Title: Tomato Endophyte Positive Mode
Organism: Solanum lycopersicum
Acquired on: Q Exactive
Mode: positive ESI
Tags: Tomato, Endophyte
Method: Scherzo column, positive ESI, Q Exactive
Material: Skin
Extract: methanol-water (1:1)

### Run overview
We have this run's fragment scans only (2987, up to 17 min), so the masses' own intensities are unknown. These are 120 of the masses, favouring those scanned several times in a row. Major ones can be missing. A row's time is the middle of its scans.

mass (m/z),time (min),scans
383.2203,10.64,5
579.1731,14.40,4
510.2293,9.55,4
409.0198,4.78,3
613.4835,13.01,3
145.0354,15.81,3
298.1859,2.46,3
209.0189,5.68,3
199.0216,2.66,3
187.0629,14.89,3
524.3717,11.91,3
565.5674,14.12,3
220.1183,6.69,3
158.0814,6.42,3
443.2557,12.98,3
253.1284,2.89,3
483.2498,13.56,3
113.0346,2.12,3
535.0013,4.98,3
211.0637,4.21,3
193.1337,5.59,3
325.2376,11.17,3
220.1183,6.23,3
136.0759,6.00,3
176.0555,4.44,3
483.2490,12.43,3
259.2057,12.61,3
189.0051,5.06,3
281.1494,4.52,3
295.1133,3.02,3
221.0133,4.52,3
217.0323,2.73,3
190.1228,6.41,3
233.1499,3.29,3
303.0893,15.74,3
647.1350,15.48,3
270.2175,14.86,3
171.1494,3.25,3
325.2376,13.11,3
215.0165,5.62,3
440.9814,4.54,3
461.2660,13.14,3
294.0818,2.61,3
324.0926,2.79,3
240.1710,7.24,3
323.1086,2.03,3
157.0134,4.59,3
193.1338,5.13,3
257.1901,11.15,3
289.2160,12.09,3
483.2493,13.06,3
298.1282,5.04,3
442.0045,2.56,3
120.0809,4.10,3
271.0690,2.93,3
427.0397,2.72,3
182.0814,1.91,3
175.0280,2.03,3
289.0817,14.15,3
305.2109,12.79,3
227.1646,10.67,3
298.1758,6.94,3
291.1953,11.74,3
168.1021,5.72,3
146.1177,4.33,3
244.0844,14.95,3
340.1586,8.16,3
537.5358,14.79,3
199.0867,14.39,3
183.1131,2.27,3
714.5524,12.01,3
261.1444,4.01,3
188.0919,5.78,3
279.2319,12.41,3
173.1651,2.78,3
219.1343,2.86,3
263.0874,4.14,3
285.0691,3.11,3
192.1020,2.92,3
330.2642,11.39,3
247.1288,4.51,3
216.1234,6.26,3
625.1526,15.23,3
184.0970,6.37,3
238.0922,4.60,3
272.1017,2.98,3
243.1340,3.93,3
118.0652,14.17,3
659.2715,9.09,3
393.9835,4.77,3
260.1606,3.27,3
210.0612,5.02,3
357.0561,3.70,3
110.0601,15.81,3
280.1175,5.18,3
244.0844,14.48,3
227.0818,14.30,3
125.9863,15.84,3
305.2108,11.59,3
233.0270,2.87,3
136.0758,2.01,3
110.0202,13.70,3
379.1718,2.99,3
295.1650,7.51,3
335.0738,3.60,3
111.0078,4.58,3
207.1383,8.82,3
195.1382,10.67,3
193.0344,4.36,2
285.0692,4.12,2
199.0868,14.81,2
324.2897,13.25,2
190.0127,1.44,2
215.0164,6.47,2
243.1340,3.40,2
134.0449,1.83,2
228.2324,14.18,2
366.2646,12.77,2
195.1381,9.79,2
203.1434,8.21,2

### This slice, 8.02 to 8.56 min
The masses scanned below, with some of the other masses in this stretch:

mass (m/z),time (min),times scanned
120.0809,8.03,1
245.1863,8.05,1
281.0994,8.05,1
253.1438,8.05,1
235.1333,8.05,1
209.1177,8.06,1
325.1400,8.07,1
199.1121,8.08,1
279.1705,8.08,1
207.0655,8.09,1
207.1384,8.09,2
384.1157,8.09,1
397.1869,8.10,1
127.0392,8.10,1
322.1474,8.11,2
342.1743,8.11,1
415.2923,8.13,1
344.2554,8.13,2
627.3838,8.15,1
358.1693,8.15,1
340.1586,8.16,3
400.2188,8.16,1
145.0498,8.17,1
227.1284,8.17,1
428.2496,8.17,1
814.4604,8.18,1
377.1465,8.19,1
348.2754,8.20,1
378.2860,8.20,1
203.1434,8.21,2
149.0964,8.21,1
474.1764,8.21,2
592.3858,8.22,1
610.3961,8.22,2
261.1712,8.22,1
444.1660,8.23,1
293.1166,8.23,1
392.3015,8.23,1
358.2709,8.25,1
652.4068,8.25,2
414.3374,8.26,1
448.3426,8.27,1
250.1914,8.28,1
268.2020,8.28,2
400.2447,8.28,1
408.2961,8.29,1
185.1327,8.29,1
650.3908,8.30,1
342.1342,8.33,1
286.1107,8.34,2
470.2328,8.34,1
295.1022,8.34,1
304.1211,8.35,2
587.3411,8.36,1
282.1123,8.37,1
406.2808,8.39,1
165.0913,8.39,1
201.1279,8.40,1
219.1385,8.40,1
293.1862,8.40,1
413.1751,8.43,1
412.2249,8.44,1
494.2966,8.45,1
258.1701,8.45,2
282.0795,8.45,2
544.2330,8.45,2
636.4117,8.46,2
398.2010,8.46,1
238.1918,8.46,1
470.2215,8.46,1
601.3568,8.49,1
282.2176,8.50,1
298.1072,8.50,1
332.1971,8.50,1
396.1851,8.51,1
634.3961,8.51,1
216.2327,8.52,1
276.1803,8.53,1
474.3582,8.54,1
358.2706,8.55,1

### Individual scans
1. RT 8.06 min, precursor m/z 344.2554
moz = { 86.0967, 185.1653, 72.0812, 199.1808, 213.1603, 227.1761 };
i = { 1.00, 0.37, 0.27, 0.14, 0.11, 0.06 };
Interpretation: Tentatively Val-Leu-Ile, CCC(C)C(NC(=O)C(CC(C)C)NC(=O)C(N)C(C)C)C(=O)O or a related isomer (C17H33N3O4, [M+H]+). (p = 0.51).
Peaks: 72.0812: C4H10N+; 86.0967: C5H12N+; 185.1653: C10H21N2O+; 199.1808: C11H23N2O+; 213.1603: C11H21N2O2+; 227.1761: C12H23N2O2+

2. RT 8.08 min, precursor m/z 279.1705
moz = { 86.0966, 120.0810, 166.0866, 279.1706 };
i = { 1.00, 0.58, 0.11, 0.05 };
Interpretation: Tentatively H-Leu-Phe-OH, CC(C)CC(N)C(=O)NC(Cc1ccccc1)C(=O)O or a related isomer (C15H22N2O3, [M+H]+). (p = 0.53). Class: Carboxylic acids and derivatives.
Peaks: 86.0966: C5H12N+; 120.0810: C8H10N+; 166.0866: C9H12NO2+; 279.1706: C15H23N2O3+ (precursor)

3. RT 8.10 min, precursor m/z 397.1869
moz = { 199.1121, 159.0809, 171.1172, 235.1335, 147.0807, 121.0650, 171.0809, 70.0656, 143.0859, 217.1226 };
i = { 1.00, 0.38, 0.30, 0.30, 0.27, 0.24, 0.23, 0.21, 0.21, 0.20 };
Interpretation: Formula candidates: C21H25N4O4+ 0.26. Precursor loses C6H10O5 to 235.1335, C6H12O6 to 217.1226. Small ions: 171.1172 C13H15+, 143.0859 C11H11+, 121.0650 C8H9O+, 70.0656 C4H8N+. Commonly read as 70.0656 (proline immonium), though other structures fit.

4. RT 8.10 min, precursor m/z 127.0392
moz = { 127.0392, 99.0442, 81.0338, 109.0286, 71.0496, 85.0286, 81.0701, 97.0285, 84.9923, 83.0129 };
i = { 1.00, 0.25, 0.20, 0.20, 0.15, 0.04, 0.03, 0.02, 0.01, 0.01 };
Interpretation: Ion formula C6H7O3+; adduct and structure open. (p = 1.00).
Peaks: 71.0496: C4H7O+ loss of C2O2; 81.0338: C5H5O+ loss of CH2O2; 83.0129: C4H3O2+ loss of C2H4O; 84.9923: C3HO3+ loss of C3H6; 85.0286: C4H5O2+ loss of C2H2O; 97.0285: C5H5O2+ loss of CH2O; 99.0442: C5H7O2+ loss of CO; 109.0286: C6H5O2+ loss of H2O; 127.0392: C6H7O3+ (precursor)

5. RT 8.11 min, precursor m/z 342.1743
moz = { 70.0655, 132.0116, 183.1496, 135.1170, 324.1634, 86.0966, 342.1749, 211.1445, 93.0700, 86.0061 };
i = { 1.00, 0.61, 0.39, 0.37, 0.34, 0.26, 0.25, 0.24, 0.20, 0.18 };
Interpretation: Precursor loses H2O to 324.1634. Small ions: 135.1170 C10H15+, 93.0700 C7H9+, 86.0966 C5H12N+, 70.0655 C4H8N+. Commonly read as 86.0966 (leucine or isoleucine immonium), 70.0655 (proline immonium), though other structures fit.

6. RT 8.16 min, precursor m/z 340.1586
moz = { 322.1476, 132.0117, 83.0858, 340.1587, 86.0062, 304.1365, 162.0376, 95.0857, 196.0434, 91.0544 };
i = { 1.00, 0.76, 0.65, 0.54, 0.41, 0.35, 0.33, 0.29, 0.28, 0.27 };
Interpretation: Ion formula probably C17H26NO4S+. (p = 0.54).
Peaks: 83.0858: C6H11+; 86.0062: C3H4NS+; 91.0544: C7H7+; 95.0857: C7H11+; 132.0117: C4H6NO2S+; 162.0376: C9H8NS+; 196.0434: C9H10NO2S+; 304.1365: C17H22NO2S+ loss of 2 H2O; 322.1476: C17H24NO3S+ loss of H2O; 340.1587: C17H26NO4S+ (precursor)

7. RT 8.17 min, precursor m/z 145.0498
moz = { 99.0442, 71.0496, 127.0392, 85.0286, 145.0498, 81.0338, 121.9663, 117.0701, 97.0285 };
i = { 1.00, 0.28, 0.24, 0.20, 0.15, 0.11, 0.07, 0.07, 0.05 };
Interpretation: Ion formula C6H9O4+; adduct and structure open. (p = 1.00).
Peaks: 71.0496: C4H7O+ loss of C2H2O3; 81.0338: C5H5O+ loss of CH2O2 + H2O; 85.0286: C4H5O2+ loss of C2H4O2; 97.0285: C5H5O2+ loss of CH4O2; 99.0442: C5H7O2+ loss of CH2O2; 127.0392: C6H7O3+ loss of H2O; 145.0498: C6H9O4+ (precursor)

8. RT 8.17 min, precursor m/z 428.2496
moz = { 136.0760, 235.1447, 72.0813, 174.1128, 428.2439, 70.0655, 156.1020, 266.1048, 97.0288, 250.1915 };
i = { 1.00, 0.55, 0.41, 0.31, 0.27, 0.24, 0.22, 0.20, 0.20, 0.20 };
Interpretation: Small ions: 174.1128 C8H16NO3+, 156.1020 C8H14NO2+, 136.0760 C8H10NO+, 97.0288 C5H5O2+, 72.0813 C4H10N+, 70.0655 C4H8N+. Commonly read as 136.0760 (tyrosine immonium), 70.0655 (proline immonium), though other structures fit.

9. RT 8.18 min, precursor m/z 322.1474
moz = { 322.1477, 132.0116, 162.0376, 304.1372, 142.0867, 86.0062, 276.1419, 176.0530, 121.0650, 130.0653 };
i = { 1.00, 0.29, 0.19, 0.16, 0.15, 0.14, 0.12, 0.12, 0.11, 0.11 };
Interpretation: Ion formula C17H24NO3S+; adduct and structure open. (p = 0.98). Class: Carboxylic acids and derivatives.
Peaks: 86.0062: C3H4NS+; 121.0650: C8H9O+; 130.0653: C9H8N+; 132.0116: C4H6NO2S+; 142.0867: C7H12NO2+; 162.0376: C9H8NS+; 176.0530: C10H10NS+; 276.1419: C16H22NOS+ loss of CH2O2; 304.1372: C17H22NO2S+ loss of H2O; 322.1477: C17H24NO3S+ (precursor)

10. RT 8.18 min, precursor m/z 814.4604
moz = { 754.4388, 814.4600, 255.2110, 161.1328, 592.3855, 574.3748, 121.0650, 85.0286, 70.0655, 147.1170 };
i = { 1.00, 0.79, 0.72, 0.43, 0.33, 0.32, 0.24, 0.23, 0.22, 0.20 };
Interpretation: C41H68NO15+; most likely C41H67NO15 as [M+H]+. No structure assigned. (p = 0.75). Class: Steroids and steroid derivatives.
Peaks: 70.0655: C4H8N+; 85.0286: C4H5O2+; 121.0650: C8H9O+; 147.1170: C11H15+; 161.1328: C12H17+; 255.2110: C19H27+; 574.3748: C33H52NO7+; 592.3855: C33H54NO8+; 754.4388: C39H64NO13+ loss of C2H4O2; 814.4600: C41H68NO15+ (precursor)

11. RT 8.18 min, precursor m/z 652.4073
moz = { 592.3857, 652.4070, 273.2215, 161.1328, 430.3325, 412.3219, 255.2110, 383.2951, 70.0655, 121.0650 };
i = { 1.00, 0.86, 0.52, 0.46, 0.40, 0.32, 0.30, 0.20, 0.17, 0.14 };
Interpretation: C35H58NO10+; most likely C35H57NO10 as [M+H]+. No structure assigned. (p = 0.98).
Candidates for C35H57NO10 [M+H]+, with the chance of each: CC(=O)OC1CC(CO)CNC12OC1CC3C4CCC5CC(OC6OC(CO)C(O)C(O)C6O)CCC5(C)C4CCC3(C)C1C2C (in silico): 0.11; not listed: 0.89
Peaks: 70.0655: C4H8N+; 121.0650: C8H9O+; 161.1328: C12H17+; 255.2110: C19H27+; 273.2215: C19H29O+; 383.2951: C26H39O2+; 412.3219: C27H42NO2+; 430.3325: C27H44NO3+; 592.3857: C33H54NO8+ loss of C2H4O2; 652.4070: C35H58NO10+ (precursor)

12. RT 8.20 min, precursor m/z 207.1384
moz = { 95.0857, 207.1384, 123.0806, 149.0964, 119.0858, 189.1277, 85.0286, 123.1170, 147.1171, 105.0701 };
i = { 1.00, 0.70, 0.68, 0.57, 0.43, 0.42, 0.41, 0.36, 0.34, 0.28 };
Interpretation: Ion formula C13H19O2+; adduct and structure open. (p = 1.00).
Peaks: 85.0286: C4H5O2+; 95.0857: C7H11+; 105.0701: C8H9+; 119.0858: C9H11+ loss of C4H8O2; 123.0806: C8H11O+ loss of C5H8O; 123.1170: C9H15+ loss of C4H4O2; 147.1171: C11H15+ loss of C2H4O2; 149.0964: C10H13O+ loss of C3H6O; 189.1277: C13H17O+ loss of H2O; 207.1384: C13H19O2+ (precursor)

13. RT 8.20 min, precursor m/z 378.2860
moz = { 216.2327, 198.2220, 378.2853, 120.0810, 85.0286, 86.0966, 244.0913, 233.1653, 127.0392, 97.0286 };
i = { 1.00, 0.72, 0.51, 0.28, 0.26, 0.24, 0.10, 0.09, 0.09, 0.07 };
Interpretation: Ion formula probably C19H40NO6+. (p = 0.68).
Peaks: 85.0286: C4H5O2+; 86.0966: C5H12N+; 97.0286: C5H5O2+; 120.0810: C8H10N+; 127.0392: C6H7O3+; 198.2220: C13H28N+; 216.2327: C13H30NO+; 378.2853: C19H40NO6+ (precursor)

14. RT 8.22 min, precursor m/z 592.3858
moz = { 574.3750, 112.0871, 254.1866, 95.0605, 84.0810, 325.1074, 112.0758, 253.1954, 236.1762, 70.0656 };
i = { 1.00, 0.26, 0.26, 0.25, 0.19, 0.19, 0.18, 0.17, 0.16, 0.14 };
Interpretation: C33H54NO8+; most likely C33H53NO8 as [M+H]+. No structure assigned. This scan alone may not settle the call. (p = 0.89).
Candidates for C33H53NO8 [M+H]+, with the chance of each: CC1CNC2C(C)C3C(CC4C5CC=C6CC(OC7OC(CO)C(O)C(O)C7O)CCC6(C)C5CCC43C)OC2(O)C1 (in silico): 0.10; CC1CNC2(OC3CC4C5CC=C6CC(OC7OC(CO)C(O)C(O)C7O)CCC6(C)C5CCC4(C)C3C2C)C(O)C1 (in silico): 0.04; not listed: 0.86
Peaks: 70.0656: C4H8N+; 84.0810: C5H10N+; 112.0758: C6H10NO+; 253.1954: C19H25+; 325.1074: C19H17O5+; 574.3750: C33H52NO7+ loss of H2O

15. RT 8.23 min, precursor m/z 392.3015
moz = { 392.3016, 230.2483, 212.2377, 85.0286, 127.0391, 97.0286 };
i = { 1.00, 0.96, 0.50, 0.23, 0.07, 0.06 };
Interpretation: Formula candidates: C20H42NO6+ 0.82. If C20H42NO6+: assigned ions: 230.2483 C14H32NO+, 212.2377 C14H30N+, 127.0391 C6H7O3+, 97.0286 C5H5O2+, 85.0286 C4H5O2+. Precursor loses C6H10O5 to 230.2483, C6H12O6 to 212.2377.

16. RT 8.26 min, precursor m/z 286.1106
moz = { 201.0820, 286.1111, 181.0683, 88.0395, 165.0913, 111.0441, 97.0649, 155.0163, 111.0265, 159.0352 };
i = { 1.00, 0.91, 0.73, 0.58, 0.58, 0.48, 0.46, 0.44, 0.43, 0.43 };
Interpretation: Ion formula C13H20NO4S+; adduct and structure open. (p = 0.92). Class: Carboxylic acids and derivatives.
Peaks: 88.0395: C3H6NO2+; 97.0649: C6H9O+; 111.0265: C6H7S+; 111.0441: C6H7O2+; 155.0163: C7H7O2S+; 165.0913: C10H13O2+; 181.0683: C10H13OS+; 286.1111: C13H20NO4S+ (precursor)

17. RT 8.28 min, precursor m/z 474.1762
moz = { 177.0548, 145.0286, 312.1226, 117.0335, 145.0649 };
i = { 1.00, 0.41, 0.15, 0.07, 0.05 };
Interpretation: Ion formula probably C24H28NO9+. (p = 0.88).
Peaks: 117.0335: C8H5O+; 145.0286: C9H5O2+; 145.0649: C10H9O+; 177.0548: C10H9O3+; 312.1226: C18H18NO4+

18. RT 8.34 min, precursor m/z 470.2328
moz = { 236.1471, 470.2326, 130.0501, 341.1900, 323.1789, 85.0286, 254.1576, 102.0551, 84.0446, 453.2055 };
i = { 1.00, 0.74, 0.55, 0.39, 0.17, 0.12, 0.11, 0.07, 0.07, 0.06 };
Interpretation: Formula candidates: C22H36N3O6S+ 0.86. If C22H36N3O6S+: peaks explained: 453.2055 C22H33N2O6S+, 341.1900 C17H29N2O3S+, 323.1789 C17H27N2O2S+, 254.1576 C14H24NOS+, 236.1471 C14H22NS+, 130.0501 C5H8NO3+, 102.0551 C4H8NO2+, 85.0286 C4H5O2+, 84.0446 C4H6NO+. Precursor loses C5H7NO3 to 341.1900.

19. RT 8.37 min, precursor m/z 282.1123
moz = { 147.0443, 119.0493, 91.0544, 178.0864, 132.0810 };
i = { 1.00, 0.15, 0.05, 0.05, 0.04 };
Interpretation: Ion formula C17H16NO3+; adduct and structure open. (p = 0.97).
Peaks: 91.0544: C7H7+; 119.0493: C8H7O+; 132.0810: C9H10N+; 147.0443: C9H7O2+; 178.0864: C10H12NO2+

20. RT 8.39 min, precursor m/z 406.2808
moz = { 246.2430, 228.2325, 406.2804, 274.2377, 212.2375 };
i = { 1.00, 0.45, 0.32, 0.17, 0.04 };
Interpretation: Ion formula probably C20H40NO7+. (p = 0.55).
Peaks: 212.2375: C14H30N+; 228.2325: C14H30NO+; 246.2430: C14H32NO2+; 274.2377: C15H32NO3+; 406.2804: C20H40NO7+ (precursor)

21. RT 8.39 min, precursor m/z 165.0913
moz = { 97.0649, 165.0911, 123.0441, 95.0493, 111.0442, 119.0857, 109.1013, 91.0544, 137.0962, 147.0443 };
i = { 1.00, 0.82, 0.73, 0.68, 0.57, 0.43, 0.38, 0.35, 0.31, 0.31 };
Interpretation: Ion formula C10H13O2+; adduct and structure open. (p = 1.00).
Peaks: 91.0544: C7H7+ loss of C3H6O2; 95.0493: C6H7O+ loss of C4H6O; 97.0649: C6H9O+ loss of C4H4O; 109.1013: C8H13+ loss of C2O2; 111.0442: C6H7O2+ loss of C4H6; 119.0857: C9H11+ loss of CH2O2; 123.0441: C7H7O2+ loss of C3H6; 137.0962: C9H13O+ loss of CO; 165.0911: C10H13O2+ (precursor)

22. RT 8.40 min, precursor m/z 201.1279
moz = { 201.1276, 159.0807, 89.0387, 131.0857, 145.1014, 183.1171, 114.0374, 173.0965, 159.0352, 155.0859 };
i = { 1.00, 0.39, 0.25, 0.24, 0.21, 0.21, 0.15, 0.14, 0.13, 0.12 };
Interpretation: Level 4: C14H17O+.
Peaks: 89.0387: C7H5+; 131.0857: C10H11+ loss of C4H6O; 145.1014: C11H13+ loss of C3H4O; 155.0859: C12H11+ loss of C2H6O; 159.0807: C11H11O+ loss of C3H6; 173.0965: C12H13O+ loss of C2H4; 183.1171: C14H15+ loss of H2O; 201.1276: C14H17O+ (precursor)

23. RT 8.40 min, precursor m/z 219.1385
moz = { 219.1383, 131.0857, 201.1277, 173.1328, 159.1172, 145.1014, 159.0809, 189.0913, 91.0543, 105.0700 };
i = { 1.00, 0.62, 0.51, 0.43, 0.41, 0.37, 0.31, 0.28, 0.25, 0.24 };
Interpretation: Level 4: C14H19O2+.
Peaks: 91.0543: C7H7+; 105.0700: C8H9+; 131.0857: C10H11+ loss of C4H8O2; 145.1014: C11H13+ loss of C3H6O2; 159.0809: C11H11O+ loss of C3H8O; 159.1172: C12H15+ loss of C2H4O2; 173.1328: C13H17+ loss of CH2O2; 189.0913: C12H13O2+ loss of C2H6; 201.1277: C14H17O+ loss of H2O; 219.1383: C14H19O2+ (precursor)

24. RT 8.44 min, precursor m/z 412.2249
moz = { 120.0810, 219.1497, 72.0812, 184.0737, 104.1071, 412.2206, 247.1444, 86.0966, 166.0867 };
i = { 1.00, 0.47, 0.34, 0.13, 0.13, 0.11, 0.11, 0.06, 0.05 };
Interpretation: C23H30N3O4+; most likely C23H29N3O4 as [M+H]+. No structure assigned. (p = 0.97).
Peaks: 72.0812: C4H10N+; 86.0966: C5H12N+; 104.1071: C5H14NO+; 120.0810: C8H10N+; 166.0867: C9H12NO2+; 219.1497: C13H19N2O+; 247.1444: C14H19N2O2+; 412.2206: C23H30N3O4+ (precursor)

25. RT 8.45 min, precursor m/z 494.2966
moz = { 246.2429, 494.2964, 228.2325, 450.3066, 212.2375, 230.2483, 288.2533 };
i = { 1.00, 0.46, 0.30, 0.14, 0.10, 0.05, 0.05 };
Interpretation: Formula candidates: C23H44NO10+ 0.86. If C23H44NO10+: peaks explained: 450.3066 C22H44NO8+, 288.2533 C16H34NO3+, 246.2429 C14H32NO2+, 230.2483 C14H32NO+, 228.2325 C14H30NO+, 212.2375 C14H30N+. Precursor loses CO2 to 450.3066.

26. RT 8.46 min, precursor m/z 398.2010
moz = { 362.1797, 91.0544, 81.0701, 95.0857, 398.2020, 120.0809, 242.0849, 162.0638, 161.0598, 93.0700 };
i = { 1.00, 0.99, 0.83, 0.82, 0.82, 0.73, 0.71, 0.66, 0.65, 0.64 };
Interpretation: Formula candidates: C20H32NO5S+ 0.08. Precursor loses 2 H2O to 362.1797. Small ions: 120.0809 C8H10N+, 95.0857 C7H11+, 93.0700 C7H9+, 91.0544 C7H7+, 81.0701 C6H9+. Commonly read as 120.0809 (phenylalanine immonium), 91.0544 (benzyl or tropylium), though other structures fit.

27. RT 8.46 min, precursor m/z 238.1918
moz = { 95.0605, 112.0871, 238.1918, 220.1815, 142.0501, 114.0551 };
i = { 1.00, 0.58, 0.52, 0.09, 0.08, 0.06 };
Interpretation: C13H24N3O+; most likely C13H23N3O as [M+H]+. No structure assigned. (p = 0.97). Class: Fatty Acyls.
Peaks: 95.0605: C5H7N2+; 112.0871: C5H10N3+; 220.1815: C13H22N3+ loss of H2O; 238.1918: C13H24N3O+ (precursor)

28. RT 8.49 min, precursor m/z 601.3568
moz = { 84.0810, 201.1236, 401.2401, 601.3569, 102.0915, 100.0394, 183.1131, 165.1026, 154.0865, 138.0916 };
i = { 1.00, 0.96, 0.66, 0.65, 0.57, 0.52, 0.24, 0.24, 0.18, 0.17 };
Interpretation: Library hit: deferrioxamine E; C27H48N6O9; [M+H]+; O=C1CCC(=O)N(O)CCCCCNC(=O)CCC(=O)N(O)CCCCCNC(=O)CCC(=O)N(O)CCCCCN1.
Peaks: 84.0810: C5H10N+; 100.0394: C4H6NO2+; 102.0915: C5H12NO+; 138.0916: C8H12NO+; 154.0865: C8H12NO2+; 165.1026: C9H13N2O+; 183.1131: C9H15N2O2+; 201.1236: C9H17N2O3+; 401.2401: C18H33N4O6+; 601.3569: C27H49N6O9+ (precursor)

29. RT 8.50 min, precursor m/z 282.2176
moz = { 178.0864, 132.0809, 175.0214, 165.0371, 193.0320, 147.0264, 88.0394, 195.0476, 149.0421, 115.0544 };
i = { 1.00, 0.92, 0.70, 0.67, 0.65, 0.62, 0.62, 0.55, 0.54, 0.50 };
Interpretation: Ion formula C15H28N3O2+; adduct and structure open. This scan alone may not settle the call. Much of the strong signal is not assigned to this ion.

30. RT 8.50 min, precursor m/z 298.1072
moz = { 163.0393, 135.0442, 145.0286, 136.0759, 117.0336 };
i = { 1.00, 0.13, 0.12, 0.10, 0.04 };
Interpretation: Ion formula C17H16NO4+; adduct and structure open. (p = 0.91).
Peaks: 117.0336: C8H5O+; 135.0442: C8H7O2+; 136.0759: C8H10NO+; 145.0286: C9H5O2+; 163.0393: C9H7O3+

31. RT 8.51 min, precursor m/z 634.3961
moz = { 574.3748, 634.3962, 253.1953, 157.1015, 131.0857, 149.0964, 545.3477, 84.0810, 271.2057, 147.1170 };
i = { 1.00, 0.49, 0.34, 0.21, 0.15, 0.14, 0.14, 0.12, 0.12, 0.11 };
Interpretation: Ion formula C35H56NO9+; adduct and structure open. (p = 0.99).
Peaks: 84.0810: C5H10N+; 131.0857: C10H11+; 147.1170: C11H15+; 149.0964: C10H13O+; 157.1015: C12H13+; 253.1953: C19H25+; 271.2057: C19H27O+; 545.3477: C32H49O7+ loss of C3H7NO2; 574.3748: C33H52NO7+ loss of C2H4O2; 634.3962: C35H56NO9+ (precursor)

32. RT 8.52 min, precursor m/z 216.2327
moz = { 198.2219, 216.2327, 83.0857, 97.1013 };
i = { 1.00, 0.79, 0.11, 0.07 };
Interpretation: Tentatively the lipid SPB 13:0;O (C13H29NO, [M+H]+). (p = 0.59).
Peaks: 83.0857: C6H11+; 97.1013: C7H13+; 198.2219: C13H28N+ loss of H2O; 216.2327: C13H30NO+ (precursor)

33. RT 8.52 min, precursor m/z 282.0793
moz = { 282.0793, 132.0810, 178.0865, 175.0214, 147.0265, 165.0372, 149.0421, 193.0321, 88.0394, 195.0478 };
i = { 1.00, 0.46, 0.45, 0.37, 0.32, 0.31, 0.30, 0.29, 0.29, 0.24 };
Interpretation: Ion formula probably C13H16NO4S+. (p = 0.78).
Peaks: 88.0394: C3H6NO2+; 132.0810: C9H10N+; 147.0265: C9H7S+; 149.0421: C9H9S+; 165.0372: C9H9OS+; 175.0214: C10H7OS+; 178.0865: C10H12NO2+; 193.0321: C10H9O2S+ loss of C3H7NO2; 195.0478: C10H11O2S+ loss of C3H5NO2; 282.0793: C13H16NO4S+ (precursor)

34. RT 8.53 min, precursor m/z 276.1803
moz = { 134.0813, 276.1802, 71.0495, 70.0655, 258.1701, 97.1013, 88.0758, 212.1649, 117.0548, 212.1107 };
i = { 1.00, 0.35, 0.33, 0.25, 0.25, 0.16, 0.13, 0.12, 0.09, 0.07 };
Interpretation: C13H26NO5+; most likely C13H25NO5 as [M+H]+. No structure assigned. (p = 0.78).
Peaks: 70.0655: C4H8N+; 71.0495: C4H7O+; 88.0758: C4H10NO+; 97.1013: C7H13+; 117.0548: C5H9O3+; 134.0813: C5H12NO3+; 212.1649: C12H22NO2+ loss of CH2O2 + H2O; 258.1701: C13H24NO4+ loss of H2O; 276.1802: C13H26NO5+ (precursor)

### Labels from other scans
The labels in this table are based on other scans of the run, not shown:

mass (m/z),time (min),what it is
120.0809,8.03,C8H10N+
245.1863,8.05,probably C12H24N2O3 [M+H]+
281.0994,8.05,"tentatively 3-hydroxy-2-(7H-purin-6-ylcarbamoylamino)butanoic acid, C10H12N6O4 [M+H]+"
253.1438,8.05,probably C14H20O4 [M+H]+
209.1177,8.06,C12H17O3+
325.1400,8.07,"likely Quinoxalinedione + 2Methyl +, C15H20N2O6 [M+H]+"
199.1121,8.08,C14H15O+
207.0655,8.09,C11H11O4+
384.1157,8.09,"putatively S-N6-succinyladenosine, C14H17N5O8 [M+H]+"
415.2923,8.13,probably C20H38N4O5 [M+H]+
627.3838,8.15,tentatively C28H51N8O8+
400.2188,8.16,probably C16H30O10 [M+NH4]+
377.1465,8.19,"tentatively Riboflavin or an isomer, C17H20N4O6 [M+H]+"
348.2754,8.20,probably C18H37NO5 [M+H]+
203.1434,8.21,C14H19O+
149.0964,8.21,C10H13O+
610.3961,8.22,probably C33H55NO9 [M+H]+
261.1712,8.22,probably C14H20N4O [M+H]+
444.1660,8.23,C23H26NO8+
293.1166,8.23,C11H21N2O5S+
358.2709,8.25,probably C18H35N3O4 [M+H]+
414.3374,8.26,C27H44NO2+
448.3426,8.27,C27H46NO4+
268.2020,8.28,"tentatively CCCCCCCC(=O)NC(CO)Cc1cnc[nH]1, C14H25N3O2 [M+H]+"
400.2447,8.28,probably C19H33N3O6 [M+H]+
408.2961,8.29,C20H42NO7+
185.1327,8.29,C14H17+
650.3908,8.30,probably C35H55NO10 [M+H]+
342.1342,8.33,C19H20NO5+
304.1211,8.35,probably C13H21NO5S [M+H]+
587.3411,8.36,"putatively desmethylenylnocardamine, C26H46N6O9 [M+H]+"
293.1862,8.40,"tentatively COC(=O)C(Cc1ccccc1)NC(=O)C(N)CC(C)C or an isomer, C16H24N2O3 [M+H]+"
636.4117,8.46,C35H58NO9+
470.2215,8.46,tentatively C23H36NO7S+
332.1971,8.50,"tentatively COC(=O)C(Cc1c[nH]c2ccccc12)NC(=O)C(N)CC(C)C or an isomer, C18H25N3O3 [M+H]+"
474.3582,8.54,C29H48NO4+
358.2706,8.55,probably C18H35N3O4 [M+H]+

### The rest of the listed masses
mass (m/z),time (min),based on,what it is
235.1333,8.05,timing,probably [M+H-H2O]+ of the molecule that gives 253.1438 (C14H20O4)
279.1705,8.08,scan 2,"tentatively H-Leu-Phe-OH or an isomer, C15H22N2O3 [M+H]+"
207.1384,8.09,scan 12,C13H19O2+
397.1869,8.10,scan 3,unknown
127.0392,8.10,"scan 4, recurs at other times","C6H7O3+ (perhaps background, or a peak's tail)"
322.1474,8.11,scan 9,C17H24NO3S+
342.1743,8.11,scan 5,unknown
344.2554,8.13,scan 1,"tentatively Val-Leu-Ile or an isomer, C17H33N3O4 [M+H]+"
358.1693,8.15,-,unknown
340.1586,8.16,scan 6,tentatively C17H26NO4S+
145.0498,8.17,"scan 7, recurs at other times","C6H9O4+ (perhaps background, or a peak's tail)"
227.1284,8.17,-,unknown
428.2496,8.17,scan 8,unknown
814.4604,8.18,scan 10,probably C41H67NO15 [M+H]+
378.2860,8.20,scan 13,tentatively C19H40NO6+
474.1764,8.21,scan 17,tentatively C24H28NO9+
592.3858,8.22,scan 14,probably C33H53NO8 [M+H]+
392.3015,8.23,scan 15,unknown
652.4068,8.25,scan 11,probably C35H57NO10 [M+H]+
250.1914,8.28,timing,probably [M+H-H2O]+ of the molecule that gives 268.2020 (tentatively CCCCCCCC(=O)NC(CO)Cc1cnc[nH]1)
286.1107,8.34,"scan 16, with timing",probably [M+H-H2O]+ of the molecule that gives 304.1211 (C13H21NO5S)
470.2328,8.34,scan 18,unknown
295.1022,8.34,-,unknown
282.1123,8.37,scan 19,C17H16NO3+
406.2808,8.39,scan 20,tentatively C20H40NO7+
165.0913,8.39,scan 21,C10H13O2+
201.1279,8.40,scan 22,C14H17O+
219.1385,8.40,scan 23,C14H19O2+
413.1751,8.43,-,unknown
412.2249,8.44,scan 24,probably C23H29N3O4 [M+H]+
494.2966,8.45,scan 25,unknown
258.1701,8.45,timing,probably [M+H-H2O]+ of the molecule that gives 276.1803 (C13H25NO5)
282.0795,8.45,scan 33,tentatively C13H16NO4S+
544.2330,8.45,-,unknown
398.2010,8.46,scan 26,unknown
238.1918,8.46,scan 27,probably C13H23N3O [M+H]+
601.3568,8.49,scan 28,"putatively deferrioxamine E, C27H48N6O9 [M+H]+"
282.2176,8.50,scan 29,probably C15H28N3O2+ (the spectrum may be mixed)
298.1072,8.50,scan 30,C17H16NO4+
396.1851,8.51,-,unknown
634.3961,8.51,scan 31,C35H56NO9+
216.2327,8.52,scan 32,"tentatively SPB 13:0;O, C13H29NO [M+H]+"
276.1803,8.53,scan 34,probably C13H25NO5 [M+H]+

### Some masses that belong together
- At 8.05 min, 2 masses probably come from one molecule, C14H20O4: 253.1438 [M+H]+ and 235.1333 [M+H-H2O]+.
- At 8.28 min, 2 masses probably come from one molecule, tentatively CCCCCCCC(=O)NC(CO)Cc1cnc[nH]1 (C14H25N3O2): 268.2020 [M+H]+ and 250.1914 [M+H-H2O]+.
- At 8.35 min, 2 masses probably come from one molecule, C13H21NO5S: 304.1211 [M+H]+ and 286.1107 [M+H-H2O]+.
- At 8.53 min, 2 masses probably come from one molecule, C13H25NO5: 276.1803 [M+H]+ and 258.1701 [M+H-H2O]+.